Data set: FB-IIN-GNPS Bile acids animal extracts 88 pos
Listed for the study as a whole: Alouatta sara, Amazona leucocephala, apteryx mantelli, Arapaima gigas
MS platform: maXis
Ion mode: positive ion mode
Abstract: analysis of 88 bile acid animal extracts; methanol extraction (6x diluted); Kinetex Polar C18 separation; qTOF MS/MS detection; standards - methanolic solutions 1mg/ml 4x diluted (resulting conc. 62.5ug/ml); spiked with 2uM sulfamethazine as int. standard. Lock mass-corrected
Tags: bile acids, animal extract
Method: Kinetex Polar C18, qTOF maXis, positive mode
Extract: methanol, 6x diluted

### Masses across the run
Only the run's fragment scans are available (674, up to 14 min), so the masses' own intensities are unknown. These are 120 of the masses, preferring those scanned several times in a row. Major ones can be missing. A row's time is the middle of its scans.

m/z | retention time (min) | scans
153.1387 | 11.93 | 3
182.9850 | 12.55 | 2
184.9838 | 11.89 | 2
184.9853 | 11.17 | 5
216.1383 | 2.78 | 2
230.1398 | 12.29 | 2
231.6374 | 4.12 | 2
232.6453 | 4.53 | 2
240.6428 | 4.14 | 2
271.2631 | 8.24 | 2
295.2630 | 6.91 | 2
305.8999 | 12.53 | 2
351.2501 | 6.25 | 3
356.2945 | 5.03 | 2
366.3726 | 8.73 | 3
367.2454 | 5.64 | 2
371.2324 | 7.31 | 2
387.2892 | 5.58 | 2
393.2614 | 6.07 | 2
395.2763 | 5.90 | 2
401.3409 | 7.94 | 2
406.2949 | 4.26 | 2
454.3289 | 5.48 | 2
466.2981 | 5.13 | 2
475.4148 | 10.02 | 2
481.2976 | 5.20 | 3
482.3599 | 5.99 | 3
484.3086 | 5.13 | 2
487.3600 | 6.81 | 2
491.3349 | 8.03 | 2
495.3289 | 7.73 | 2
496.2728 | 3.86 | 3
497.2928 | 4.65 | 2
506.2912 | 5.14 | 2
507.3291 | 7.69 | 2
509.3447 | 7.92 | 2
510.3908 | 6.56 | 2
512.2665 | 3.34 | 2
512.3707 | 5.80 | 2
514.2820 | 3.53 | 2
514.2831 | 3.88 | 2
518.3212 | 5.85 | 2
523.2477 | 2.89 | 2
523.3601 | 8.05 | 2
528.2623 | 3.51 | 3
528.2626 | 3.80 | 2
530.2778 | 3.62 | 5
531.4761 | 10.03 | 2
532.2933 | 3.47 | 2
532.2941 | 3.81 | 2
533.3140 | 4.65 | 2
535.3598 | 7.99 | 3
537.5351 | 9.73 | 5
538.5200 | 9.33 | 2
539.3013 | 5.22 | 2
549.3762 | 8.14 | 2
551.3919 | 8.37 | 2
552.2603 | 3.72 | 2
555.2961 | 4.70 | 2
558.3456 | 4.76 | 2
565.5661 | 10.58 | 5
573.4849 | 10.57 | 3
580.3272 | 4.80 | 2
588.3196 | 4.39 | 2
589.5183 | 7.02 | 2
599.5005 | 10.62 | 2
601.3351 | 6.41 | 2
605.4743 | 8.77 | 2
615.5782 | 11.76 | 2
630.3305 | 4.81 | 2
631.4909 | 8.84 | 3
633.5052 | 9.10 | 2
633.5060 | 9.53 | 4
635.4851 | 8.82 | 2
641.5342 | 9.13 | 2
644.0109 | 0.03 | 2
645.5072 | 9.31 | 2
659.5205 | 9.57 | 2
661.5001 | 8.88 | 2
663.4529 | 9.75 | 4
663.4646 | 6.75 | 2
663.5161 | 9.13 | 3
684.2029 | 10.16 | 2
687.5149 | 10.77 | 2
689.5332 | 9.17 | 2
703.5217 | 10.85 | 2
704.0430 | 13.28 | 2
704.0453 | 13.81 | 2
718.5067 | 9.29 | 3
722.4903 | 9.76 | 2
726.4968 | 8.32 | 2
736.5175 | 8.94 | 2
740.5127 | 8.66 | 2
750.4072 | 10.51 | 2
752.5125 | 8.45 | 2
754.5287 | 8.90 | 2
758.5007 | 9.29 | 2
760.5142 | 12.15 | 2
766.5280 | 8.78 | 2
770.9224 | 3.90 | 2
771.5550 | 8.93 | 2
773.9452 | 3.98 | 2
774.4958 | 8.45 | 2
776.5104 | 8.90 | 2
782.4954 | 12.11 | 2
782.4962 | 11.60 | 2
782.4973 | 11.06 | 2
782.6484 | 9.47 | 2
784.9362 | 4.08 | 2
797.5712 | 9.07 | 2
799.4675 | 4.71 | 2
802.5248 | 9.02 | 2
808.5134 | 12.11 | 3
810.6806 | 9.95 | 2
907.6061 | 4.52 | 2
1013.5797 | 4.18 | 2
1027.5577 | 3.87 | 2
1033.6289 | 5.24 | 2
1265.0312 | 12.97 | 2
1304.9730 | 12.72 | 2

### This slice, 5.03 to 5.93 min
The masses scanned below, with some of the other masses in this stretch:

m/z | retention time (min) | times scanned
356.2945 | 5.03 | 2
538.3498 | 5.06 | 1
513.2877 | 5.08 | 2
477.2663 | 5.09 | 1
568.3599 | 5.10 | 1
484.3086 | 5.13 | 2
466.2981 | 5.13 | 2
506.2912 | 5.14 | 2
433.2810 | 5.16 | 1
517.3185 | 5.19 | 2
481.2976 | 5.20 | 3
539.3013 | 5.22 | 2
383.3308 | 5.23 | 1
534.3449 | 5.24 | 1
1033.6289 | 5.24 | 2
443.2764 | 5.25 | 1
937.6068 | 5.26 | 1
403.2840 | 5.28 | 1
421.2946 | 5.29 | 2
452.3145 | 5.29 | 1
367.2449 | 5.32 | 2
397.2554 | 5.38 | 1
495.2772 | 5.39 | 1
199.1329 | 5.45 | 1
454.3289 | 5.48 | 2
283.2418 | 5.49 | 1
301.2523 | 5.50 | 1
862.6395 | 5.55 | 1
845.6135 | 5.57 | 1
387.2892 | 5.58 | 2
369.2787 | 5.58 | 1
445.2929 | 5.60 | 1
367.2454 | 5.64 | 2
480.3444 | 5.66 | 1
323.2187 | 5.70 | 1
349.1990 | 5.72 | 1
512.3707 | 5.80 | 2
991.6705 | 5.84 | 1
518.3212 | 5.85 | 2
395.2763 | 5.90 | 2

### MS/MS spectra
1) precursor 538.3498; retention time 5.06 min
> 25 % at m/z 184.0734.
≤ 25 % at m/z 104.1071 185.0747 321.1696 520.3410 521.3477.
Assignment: Ion C26H53NO8P+, likely [M+H]+ of C26H52NO8P; structure open.
Assigned peaks: 104.1071 = C5H14NO+ | 184.0734 = C5H15NO4P+ | 520.3410 = C26H51NO7P+ (H2O lost)

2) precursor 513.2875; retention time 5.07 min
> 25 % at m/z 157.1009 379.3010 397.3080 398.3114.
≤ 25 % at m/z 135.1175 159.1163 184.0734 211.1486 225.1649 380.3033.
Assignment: Composition C27H45O7S+; not identified further.

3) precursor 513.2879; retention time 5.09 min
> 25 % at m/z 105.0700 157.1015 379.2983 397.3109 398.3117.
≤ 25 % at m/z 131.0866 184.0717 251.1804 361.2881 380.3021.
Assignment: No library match. No confident formula. Fragments with one fitting formula: 157.1015 C12H13+, 105.0700 C8H9+.

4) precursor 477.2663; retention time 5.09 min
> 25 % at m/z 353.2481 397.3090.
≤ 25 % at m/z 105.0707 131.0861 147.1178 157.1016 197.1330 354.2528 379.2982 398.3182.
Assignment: Ion formula probably C27H41O5S+.
Assigned peaks: 105.0707 = C8H9+ | 131.0861 = C10H11+ | 147.1178 = C11H15+ | 157.1016 = C12H13+ | 197.1330 = C15H17+ | 353.2481 = C24H33O2+ (C3H8O3S lost) | 379.2982 = C27H39O+ (H2O4S lost) | 397.3090 = C27H41O2+ (SO3 lost)

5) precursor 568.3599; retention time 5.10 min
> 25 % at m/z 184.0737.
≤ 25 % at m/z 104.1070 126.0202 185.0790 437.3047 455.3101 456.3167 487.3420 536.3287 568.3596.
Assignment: Ion formula probably C27H55NO9P+.
Assigned peaks: 104.1070 = C5H14NO+ | 184.0737 = C5H15NO4P+ | 568.3596 = C27H55NO9P+ precursor

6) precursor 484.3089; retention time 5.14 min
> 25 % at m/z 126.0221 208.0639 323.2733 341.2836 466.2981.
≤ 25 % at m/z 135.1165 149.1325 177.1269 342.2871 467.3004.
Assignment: [M+H]+ of Taurolithocholic acid (C26H45NO5S); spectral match. CC(CCC(=O)NCCS(=O)(=O)O)C1CCC2C3CCC4CC(O)CCC4(C)C3CCC12C.
Assigned peaks: 126.0221 = C2H8NO3S+ | 135.1165 = C10H15+ | 149.1325 = C11H17+ | 177.1269 = C12H17O+ | 208.0639 = C7H14NO4S+ (piece *C(C)CCC(=O)NCCS(=O)(=O)O) | 323.2733 = C24H35+ | 341.2836 = C24H37O+ | 466.2981 = C26H44NO4S+ (H2O lost)

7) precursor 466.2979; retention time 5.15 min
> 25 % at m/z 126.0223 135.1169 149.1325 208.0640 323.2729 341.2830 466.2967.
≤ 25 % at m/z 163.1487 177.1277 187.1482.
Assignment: Appears at about the same time as scan 6, and together they fit one molecule, C26H45NO5S, as [M+H]+ there and [M+H-H2O]+ here. That would make the ion C26H44NO4S+.
Assigned peaks: 126.0223 = C2H8NO3S+ | 135.1169 = C10H15+ | 149.1325 = C11H17+ | 163.1487 = C12H19+ | 177.1277 = C12H17O+ | 187.1482 = C14H19+ | 208.0640 = C7H14NO4S+ | 323.2729 = C24H35+ | 341.2830 = C24H37O+ (C2H7NO3S lost) | 466.2967 = C26H44NO4S+ precursor

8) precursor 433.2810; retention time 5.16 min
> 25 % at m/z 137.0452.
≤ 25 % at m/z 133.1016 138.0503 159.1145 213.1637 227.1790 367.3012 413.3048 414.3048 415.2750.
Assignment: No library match. No confident formula. Fragments with one fitting formula: 133.1016 C10H13+.

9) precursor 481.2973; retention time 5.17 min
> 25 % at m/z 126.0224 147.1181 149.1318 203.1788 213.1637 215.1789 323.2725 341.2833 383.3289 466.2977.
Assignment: Ion C27H45O5S+, likely [M+H-2H2O]+ of C27H48O7S; structure open. A better scan would help confirm this.
Assigned peaks: 149.1318 = C11H17+ | 203.1788 = C15H23+ | 213.1637 = C16H21+ | 215.1789 = C16H23+ | 323.2725 = C24H35+ | 341.2833 = C24H37O+ (C3H8O4S lost)

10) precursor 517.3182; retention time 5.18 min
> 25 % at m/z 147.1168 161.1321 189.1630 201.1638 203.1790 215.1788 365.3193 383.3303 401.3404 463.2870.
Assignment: Comes out with scan 9, and the two masses fit one molecule, C27H48O7S, as [M+H-2H2O]+ there and [M+H]+ here. That would make the ion C27H49O7S+.

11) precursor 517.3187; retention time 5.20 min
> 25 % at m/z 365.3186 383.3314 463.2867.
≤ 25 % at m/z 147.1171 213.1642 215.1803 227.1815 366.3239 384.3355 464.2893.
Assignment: Appears at about the same time as scan 9, and the two masses fit one molecule, C27H48O7S, as [M+H-2H2O]+ there and [M+H]+ here. That would make the ion C27H49O7S+.
Possible structures for C27H48O7S [M+H]+ (probability): CC(CCCC(C)C1CCC2C3C(O)CC4CC(O)CCC4(C)C3CC(O)C12C)COS(=O)(=O)O (in silico): 0.13 | other: 0.87
Assigned peaks: 147.1171 = C11H15+ | 213.1642 = C16H21+ | 215.1803 = C16H23+ | 463.2867 = C27H43O4S+ (3 H2O lost)

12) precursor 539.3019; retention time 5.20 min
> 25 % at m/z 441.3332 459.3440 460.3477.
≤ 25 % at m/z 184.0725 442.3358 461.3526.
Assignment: Ion C27H48NaO7S+, likely [M+Na]+ of C27H48O7S; structure open. Likely class: Steroids and steroid derivatives.
Assigned peaks: 441.3332 = C27H46NaO3+ (H2O4S lost) | 459.3440 = C27H48NaO4+ (SO3 lost)

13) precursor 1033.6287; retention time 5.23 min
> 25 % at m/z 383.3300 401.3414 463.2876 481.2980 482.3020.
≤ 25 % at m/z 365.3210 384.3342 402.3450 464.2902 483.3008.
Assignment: Appears at about the same time as scan 9, and the two masses fit one molecule, C27H48O7S, as [M+H-2H2O]+ there and [2M+H]+ here. That would make the ion C54H97O14S2+.
Assigned peaks: 365.3210 = C27H41+ | 383.3300 = C27H43O+ | 401.3414 = C27H45O2+ | 463.2876 = C27H43O4S+ | 481.2980 = C27H45O5S+

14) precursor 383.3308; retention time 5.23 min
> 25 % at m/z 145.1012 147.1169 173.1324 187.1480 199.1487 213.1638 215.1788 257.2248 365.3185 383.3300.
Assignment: Composition C27H43O+; not identified further.
Assigned peaks: 145.1012 = C11H13+ | 147.1169 = C11H15+ | 173.1324 = C13H17+ | 187.1480 = C14H19+ (C13H24O lost) | 199.1487 = C15H19+ (C12H24O lost) | 213.1638 = C16H21+ (C11H22O lost) | 215.1788 = C16H23+ (C11H20O lost) | 383.3300 = C27H43O+ precursor

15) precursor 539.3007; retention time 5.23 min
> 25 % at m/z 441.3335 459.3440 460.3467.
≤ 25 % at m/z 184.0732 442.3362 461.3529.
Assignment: Ion C27H48NaO7S+, likely [M+Na]+ of C27H48O7S; structure open. Likely class: Steroids and steroid derivatives.
Assigned peaks: 441.3335 = C27H46NaO3+ (H2O4S lost) | 459.3440 = C27H48NaO4+ (SO3 lost)

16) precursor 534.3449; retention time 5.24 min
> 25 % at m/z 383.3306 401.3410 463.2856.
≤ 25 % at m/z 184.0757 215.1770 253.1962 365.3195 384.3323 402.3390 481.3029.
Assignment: Appears at about the same time as scan 9, and together they fit one molecule, C27H48O7S, as [M+H-2H2O]+ there and [M+NH4]+ here. That would make the ion C27H52NO7S+.

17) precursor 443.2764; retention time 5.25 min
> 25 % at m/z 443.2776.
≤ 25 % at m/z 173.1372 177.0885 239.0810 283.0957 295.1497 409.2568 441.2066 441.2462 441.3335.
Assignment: Composition C25H40NaO5+; not identified further. This ion alone may not settle the call.

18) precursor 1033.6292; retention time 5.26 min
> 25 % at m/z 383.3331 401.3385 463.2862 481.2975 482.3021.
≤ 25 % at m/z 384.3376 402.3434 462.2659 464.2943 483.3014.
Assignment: Comes out with scan 9, and the two masses fit one molecule, C27H48O7S, as [M+H-2H2O]+ there and [2M+H]+ here. So this ion is probably C54H97O14S2+.
Assigned peaks: 383.3331 = C24H47OS+ | 463.2862 = C27H43O4S+ | 464.2943 = C27H44O4S+• | 481.2975 = C27H45O5S+

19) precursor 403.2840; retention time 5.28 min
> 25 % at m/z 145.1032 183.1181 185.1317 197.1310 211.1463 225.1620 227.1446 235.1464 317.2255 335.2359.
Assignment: Composition C25H39O4+; not identified further. This ion alone may not settle the call.

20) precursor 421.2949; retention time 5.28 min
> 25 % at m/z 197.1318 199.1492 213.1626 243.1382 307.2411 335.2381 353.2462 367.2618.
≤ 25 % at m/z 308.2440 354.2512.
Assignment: [M+H]+ of C25H40O5; best candidate, uncertain: COC(=O)CCC(C)C1CCC2C3C(O)CC4CC(O)CCC4(C)C3CC(=O)C12C.
Possible structures for C25H40O5 [M+H]+ (probability): COC(=O)CCC(C)C1CCC2C3C(O)CC4CC(O)CCC4(C)C3CC(=O)C12C: 0.52 | COC(=O)CCC(C)C1CCC2C3CCC4CC(O)CCC4(C)C3C(O)C(=O)C12C: 0.10 | COC1CCC2(C)C(C1)CC(O)C1C2CC(=O)C2(C)C(C(C)CCC(=O)O)CCC12 (in silico): 0.03 | other: 0.35
Assigned peaks: 197.1318 = C15H17+ | 307.2411 = C23H31+ | 335.2381 = C24H31O+ | 353.2462 = C24H33O2+ | 367.2618 = C25H35O2+ (3 H2O lost)

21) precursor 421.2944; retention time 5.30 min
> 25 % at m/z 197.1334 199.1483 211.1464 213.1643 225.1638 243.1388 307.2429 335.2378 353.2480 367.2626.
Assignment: [M+H]+ of C25H40O5; best candidate, uncertain: COC(=O)CCC(C)C1CCC2C3C(O)CC4CC(O)CCC4(C)C3CC(=O)C12C.
Possible structures for C25H40O5 [M+H]+ (probability): COC(=O)CCC(C)C1CCC2C3C(O)CC4CC(O)CCC4(C)C3CC(=O)C12C: 0.51 | COC(=O)CCC(C)C1CCC2C3CCC4CC(O)CCC4(C)C3C(O)C(=O)C12C: 0.10 | COC1CCC2(C)C(C1)CC(O)C1C2CC(=O)C2(C)C(C(C)CCC(=O)O)CCC12 (in silico): 0.03 | other: 0.36
Assigned peaks: 197.1334 = C15H17+ | 199.1483 = C15H19+ | 213.1643 = C16H21+ | 225.1638 = C17H21+ | 307.2429 = C23H31+ | 335.2378 = C24H31O+ | 353.2480 = C24H33O2+ | 367.2626 = C25H35O2+ (3 H2O lost)

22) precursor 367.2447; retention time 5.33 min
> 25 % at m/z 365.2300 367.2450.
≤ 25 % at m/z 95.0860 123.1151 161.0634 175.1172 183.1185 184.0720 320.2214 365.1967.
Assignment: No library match. No confident formula. Fragments with one fitting formula: 95.0860 C7H11+.

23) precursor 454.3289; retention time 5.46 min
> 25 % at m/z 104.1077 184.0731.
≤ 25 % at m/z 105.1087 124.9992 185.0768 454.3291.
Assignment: Likely the lipid LPC O-14:0 (C22H48NO6P, [M+H]+).
Assigned peaks: 104.1077 = C5H14NO+ | 124.9992 = C2H6O4P+ | 184.0731 = C5H15NO4P+ | 454.3291 = C22H49NO6P+ precursor

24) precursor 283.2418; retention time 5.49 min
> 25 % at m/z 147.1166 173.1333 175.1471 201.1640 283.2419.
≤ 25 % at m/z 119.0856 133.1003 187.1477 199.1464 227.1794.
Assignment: Composition C21H31+; not identified further.
Assigned peaks: 119.0856 = C9H11+ (C12H20 lost) | 133.1003 = C10H13+ (C11H18 lost) | 147.1166 = C11H15+ (C10H16 lost) | 173.1333 = C13H17+ (C8H14 lost) | 175.1471 = C13H19+ (C8H12 lost) | 187.1477 = C14H19+ (C7H12 lost) | 201.1640 = C15H21+ (C6H10 lost) | 227.1794 = C17H23+ (C4H8 lost) | 283.2419 = C21H31+ precursor

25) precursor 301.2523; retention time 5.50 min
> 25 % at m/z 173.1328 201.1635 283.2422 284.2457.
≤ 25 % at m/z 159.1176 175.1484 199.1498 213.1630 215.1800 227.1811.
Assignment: Composition C21H33O+; not identified further.
Assigned peaks: 159.1176 = C12H15+ (C9H18O lost) | 173.1328 = C13H17+ (C8H16O lost) | 175.1484 = C13H19+ (C8H14O lost) | 201.1635 = C15H21+ (C6H12O lost) | 213.1630 = C16H21+ (C5H12O lost) | 215.1800 = C16H23+ (C5H10O lost) | 283.2422 = C21H31+ (H2O lost)

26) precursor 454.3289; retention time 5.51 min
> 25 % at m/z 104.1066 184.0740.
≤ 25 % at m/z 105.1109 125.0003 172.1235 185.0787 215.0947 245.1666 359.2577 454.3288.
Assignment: Likely the lipid LPC O-14:0 (C22H48NO6P, [M+H]+).
Assigned peaks: 104.1066 = C5H14NO+ | 125.0003 = C2H6O4P+ | 184.0740 = C5H15NO4P+ | 454.3288 = C22H49NO6P+ precursor

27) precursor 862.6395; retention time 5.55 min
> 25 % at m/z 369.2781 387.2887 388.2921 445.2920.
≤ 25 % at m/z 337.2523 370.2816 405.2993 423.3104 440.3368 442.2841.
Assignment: Composition C50H88NO10+; not identified further. This ion alone may not settle the call.
Assigned peaks: 337.2523 = C24H33O+ | 369.2781 = C25H37O2+ | 387.2887 = C25H39O3+ | 405.2993 = C25H41O4+ | 423.3104 = C25H43O5+ | 440.3368 = C25H46NO5+

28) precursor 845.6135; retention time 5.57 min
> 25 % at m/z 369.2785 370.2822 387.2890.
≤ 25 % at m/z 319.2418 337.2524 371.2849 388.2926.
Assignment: Composition C50H85O10+; not identified further.
Assigned peaks: 337.2524 = C24H33O+ | 369.2785 = C25H37O2+ | 387.2890 = C25H39O3+

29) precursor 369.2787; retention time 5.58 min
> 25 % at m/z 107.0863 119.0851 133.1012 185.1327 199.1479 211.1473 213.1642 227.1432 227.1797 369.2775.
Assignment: Composition C25H37O2+; not identified further. Likely class: Steroids and steroid derivatives. May be an in-source fragment.
Assigned peaks: 107.0863 = C8H11+ | 119.0851 = C9H11+ | 133.1012 = C10H13+ | 185.1327 = C14H17+ (C11H20O2 lost) | 199.1479 = C15H19+ (C10H18O2 lost) | 211.1473 = C16H19+ (C9H18O2 lost) | 213.1642 = C16H21+ (C9H16O2 lost) | 227.1432 = C16H19O+ (C9H18O lost) | 227.1797 = C17H23+ (C8H14O2 lost) | 369.2775 = C25H37O2+ precursor

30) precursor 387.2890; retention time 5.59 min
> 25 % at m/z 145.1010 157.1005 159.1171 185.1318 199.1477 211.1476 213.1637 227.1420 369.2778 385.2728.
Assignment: Composition C25H39O3+; not identified further. May be an in-source fragment.
Assigned peaks: 145.1010 = C11H13+ | 157.1005 = C12H13+ | 159.1171 = C12H15+ | 185.1318 = C14H17+ | 199.1477 = C15H19+ (C10H20O3 lost) | 211.1476 = C16H19+ (C9H20O3 lost) | 213.1637 = C16H21+ (C9H18O3 lost) | 227.1420 = C16H19O+ (C9H20O2 lost) | 369.2778 = C25H37O2+ (H2O lost)

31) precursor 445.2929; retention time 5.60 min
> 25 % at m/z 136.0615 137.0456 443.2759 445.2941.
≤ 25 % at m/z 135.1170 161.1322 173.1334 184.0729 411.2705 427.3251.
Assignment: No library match. No confident formula. Fragments with one fitting formula: 161.1322 C12H17+, 137.0456 C5H5N4O+, 136.0615 C5H6N5+. Possible markers: 136.0615 (protonated adenine).

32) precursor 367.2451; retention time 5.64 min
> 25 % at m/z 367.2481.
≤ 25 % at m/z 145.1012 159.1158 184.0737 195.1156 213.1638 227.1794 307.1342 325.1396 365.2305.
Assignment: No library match. No confident formula. Fragments with one fitting formula: 145.1012 C11H13+.

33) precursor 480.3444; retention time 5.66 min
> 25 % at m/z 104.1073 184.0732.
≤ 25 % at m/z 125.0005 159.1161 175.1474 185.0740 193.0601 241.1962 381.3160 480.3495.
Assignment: Ion C24H51NO6P+, likely [M+H]+ of C24H50NO6P; structure open.
Assigned peaks: 104.1073 = C5H14NO+ | 125.0005 = C2H6O4P+ | 159.1161 = C12H15+ | 175.1474 = C13H19+ | 184.0732 = C5H15NO4P+ | 480.3495 = C24H51NO6P+ precursor

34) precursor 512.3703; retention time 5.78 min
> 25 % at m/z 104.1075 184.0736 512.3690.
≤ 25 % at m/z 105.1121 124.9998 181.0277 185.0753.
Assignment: Composition C25H55NO7P+; not identified further. Likely class: Glycerophospholipids.
Assigned peaks: 104.1075 = C5H14NO+ | 124.9998 = C2H6O4P+ | 184.0736 = C5H15NO4P+ | 512.3690 = C25H55NO7P+ precursor

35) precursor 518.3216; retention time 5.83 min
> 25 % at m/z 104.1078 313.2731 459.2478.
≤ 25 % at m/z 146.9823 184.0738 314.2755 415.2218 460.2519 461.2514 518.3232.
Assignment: [M+Na]+ of C24H50NO7P. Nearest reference: LPC 16:0; the fit is partial.
Assigned peaks: 104.1078 = C5H14NO+ | 146.9823 = C2H5NaO4P+ | 313.2731 = C19H37O3+ | 415.2218 = C19H37NaO6P+ (C5H13NO lost) | 459.2478 = C21H41NaO7P+ (C3H9N lost) | 518.3232 = C24H50NNaO7P+ precursor

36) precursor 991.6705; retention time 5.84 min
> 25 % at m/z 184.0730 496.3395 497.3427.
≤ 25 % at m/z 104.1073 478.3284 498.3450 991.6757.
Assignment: Elutes with scan 35, and the two masses fit one molecule, C24H50NO7P, as [M+Na]+ there and [2M+H]+ here. That would make the ion C48H101N2O14P2+.
Assigned peaks: 104.1073 = C5H14NO+ | 184.0730 = C5H15NO4P+ | 478.3284 = C24H49NO6P+ | 496.3395 = C24H51NO7P+ | 991.6757 = C48H101N2O14P2+ precursor

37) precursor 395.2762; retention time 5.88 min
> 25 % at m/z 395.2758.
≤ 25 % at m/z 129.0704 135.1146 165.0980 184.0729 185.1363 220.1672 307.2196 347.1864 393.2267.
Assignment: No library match. No confident formula. Fragments with one fitting formula: 129.0704 C10H9+.

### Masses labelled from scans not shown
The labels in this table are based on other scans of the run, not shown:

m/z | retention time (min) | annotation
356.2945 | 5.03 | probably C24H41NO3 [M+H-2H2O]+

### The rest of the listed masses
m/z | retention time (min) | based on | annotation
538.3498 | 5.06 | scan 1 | probably C26H52NO8P [M+H]+
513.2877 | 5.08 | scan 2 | probably C27H45O7S+
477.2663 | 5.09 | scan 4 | tentatively C27H41O5S+
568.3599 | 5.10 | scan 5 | tentatively C27H55NO9P+
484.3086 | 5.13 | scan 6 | putatively Taurolithocholic acid, C26H45NO5S [M+H]+
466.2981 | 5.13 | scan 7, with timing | probably [M+H-H2O]+ of the molecule that gives 484.3086 (putatively Taurolithocholic acid)
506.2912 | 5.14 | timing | probably [M+Na]+ of the molecule that gives 484.3086 (putatively Taurolithocholic acid)
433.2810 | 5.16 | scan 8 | unknown
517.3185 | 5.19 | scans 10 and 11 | probably C27H48O7S [M+H]+
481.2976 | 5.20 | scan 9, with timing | probably [M+H-2H2O]+ of the molecule that gives 517.3185 (C27H48O7S)
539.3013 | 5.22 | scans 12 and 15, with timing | probably [M+Na]+ of the molecule that gives 517.3185 (C27H48O7S)
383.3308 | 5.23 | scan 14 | C27H43O+
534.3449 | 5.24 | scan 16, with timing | probably [M+NH4]+ of the molecule that gives 517.3185 (C27H48O7S)
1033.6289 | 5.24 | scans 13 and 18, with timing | probably [2M+H]+ of the molecule that gives 517.3185 (C27H48O7S)
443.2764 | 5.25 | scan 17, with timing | probably [M+Na]+ of the molecule that gives 421.2946 (C25H40O5)
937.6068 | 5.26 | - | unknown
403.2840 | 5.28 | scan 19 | probably C25H39O4+
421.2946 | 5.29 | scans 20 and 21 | tentatively COC(=O)CCC(C)C1CCC2C3C(O)CC4CC(O)CCC4(C)C3CC(=O)C12C, C25H40O5 [M+H]+
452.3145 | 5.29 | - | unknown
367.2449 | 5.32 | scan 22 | unknown
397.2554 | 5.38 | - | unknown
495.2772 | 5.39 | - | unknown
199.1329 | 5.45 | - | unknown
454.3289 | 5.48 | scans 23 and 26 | likely LPC O-14:0, C22H48NO6P [M+H]+
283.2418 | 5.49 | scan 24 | C21H31+
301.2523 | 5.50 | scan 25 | C21H33O+
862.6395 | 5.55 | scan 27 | probably C50H88NO10+
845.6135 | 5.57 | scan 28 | C50H85O10+
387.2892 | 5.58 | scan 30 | C25H39O3+
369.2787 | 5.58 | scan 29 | C25H37O2+
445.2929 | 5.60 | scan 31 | unknown
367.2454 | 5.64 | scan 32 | unknown
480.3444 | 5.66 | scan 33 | probably C24H50NO6P [M+H]+
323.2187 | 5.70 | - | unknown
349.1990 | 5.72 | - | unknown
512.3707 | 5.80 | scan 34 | C25H55NO7P+
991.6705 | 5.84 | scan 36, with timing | probably [2M+H]+ of the molecule that gives 518.3212 (tentatively LPC 16:0 or an isomer)
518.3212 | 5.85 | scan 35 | tentatively LPC 16:0 or an isomer, C24H50NO7P [M+Na]+
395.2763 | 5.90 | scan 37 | unknown

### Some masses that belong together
- At 5.13 min, 3 masses probably come from one molecule, putatively Taurolithocholic acid (C26H45NO5S): 484.3086 [M+H]+, 506.2912 [M+Na]+ and 466.2981 [M+H-H2O]+.
- At 5.19 min, 5 masses probably come from one molecule, C27H48O7S: 517.3185 [M+H]+, 539.3013 [M+Na]+, 534.3449 [M+NH4]+, 481.2976 [M+H-2H2O]+ and 1033.6289 [2M+H]+.
- At 5.29 min, 2 masses probably come from one molecule, tentatively COC(=O)CCC(C)C1CCC2C3C(O)CC4CC(O)CCC4(C)C3CC(=O)C12C (C25H40O5): 421.2946 [M+H]+ and 443.2764 [M+Na]+.
- At 5.85 min, 2 masses probably come from one molecule, tentatively LPC 16:0 or an isomer (C24H50NO7P): 518.3212 [M+Na]+ and 991.6705 [2M+H]+.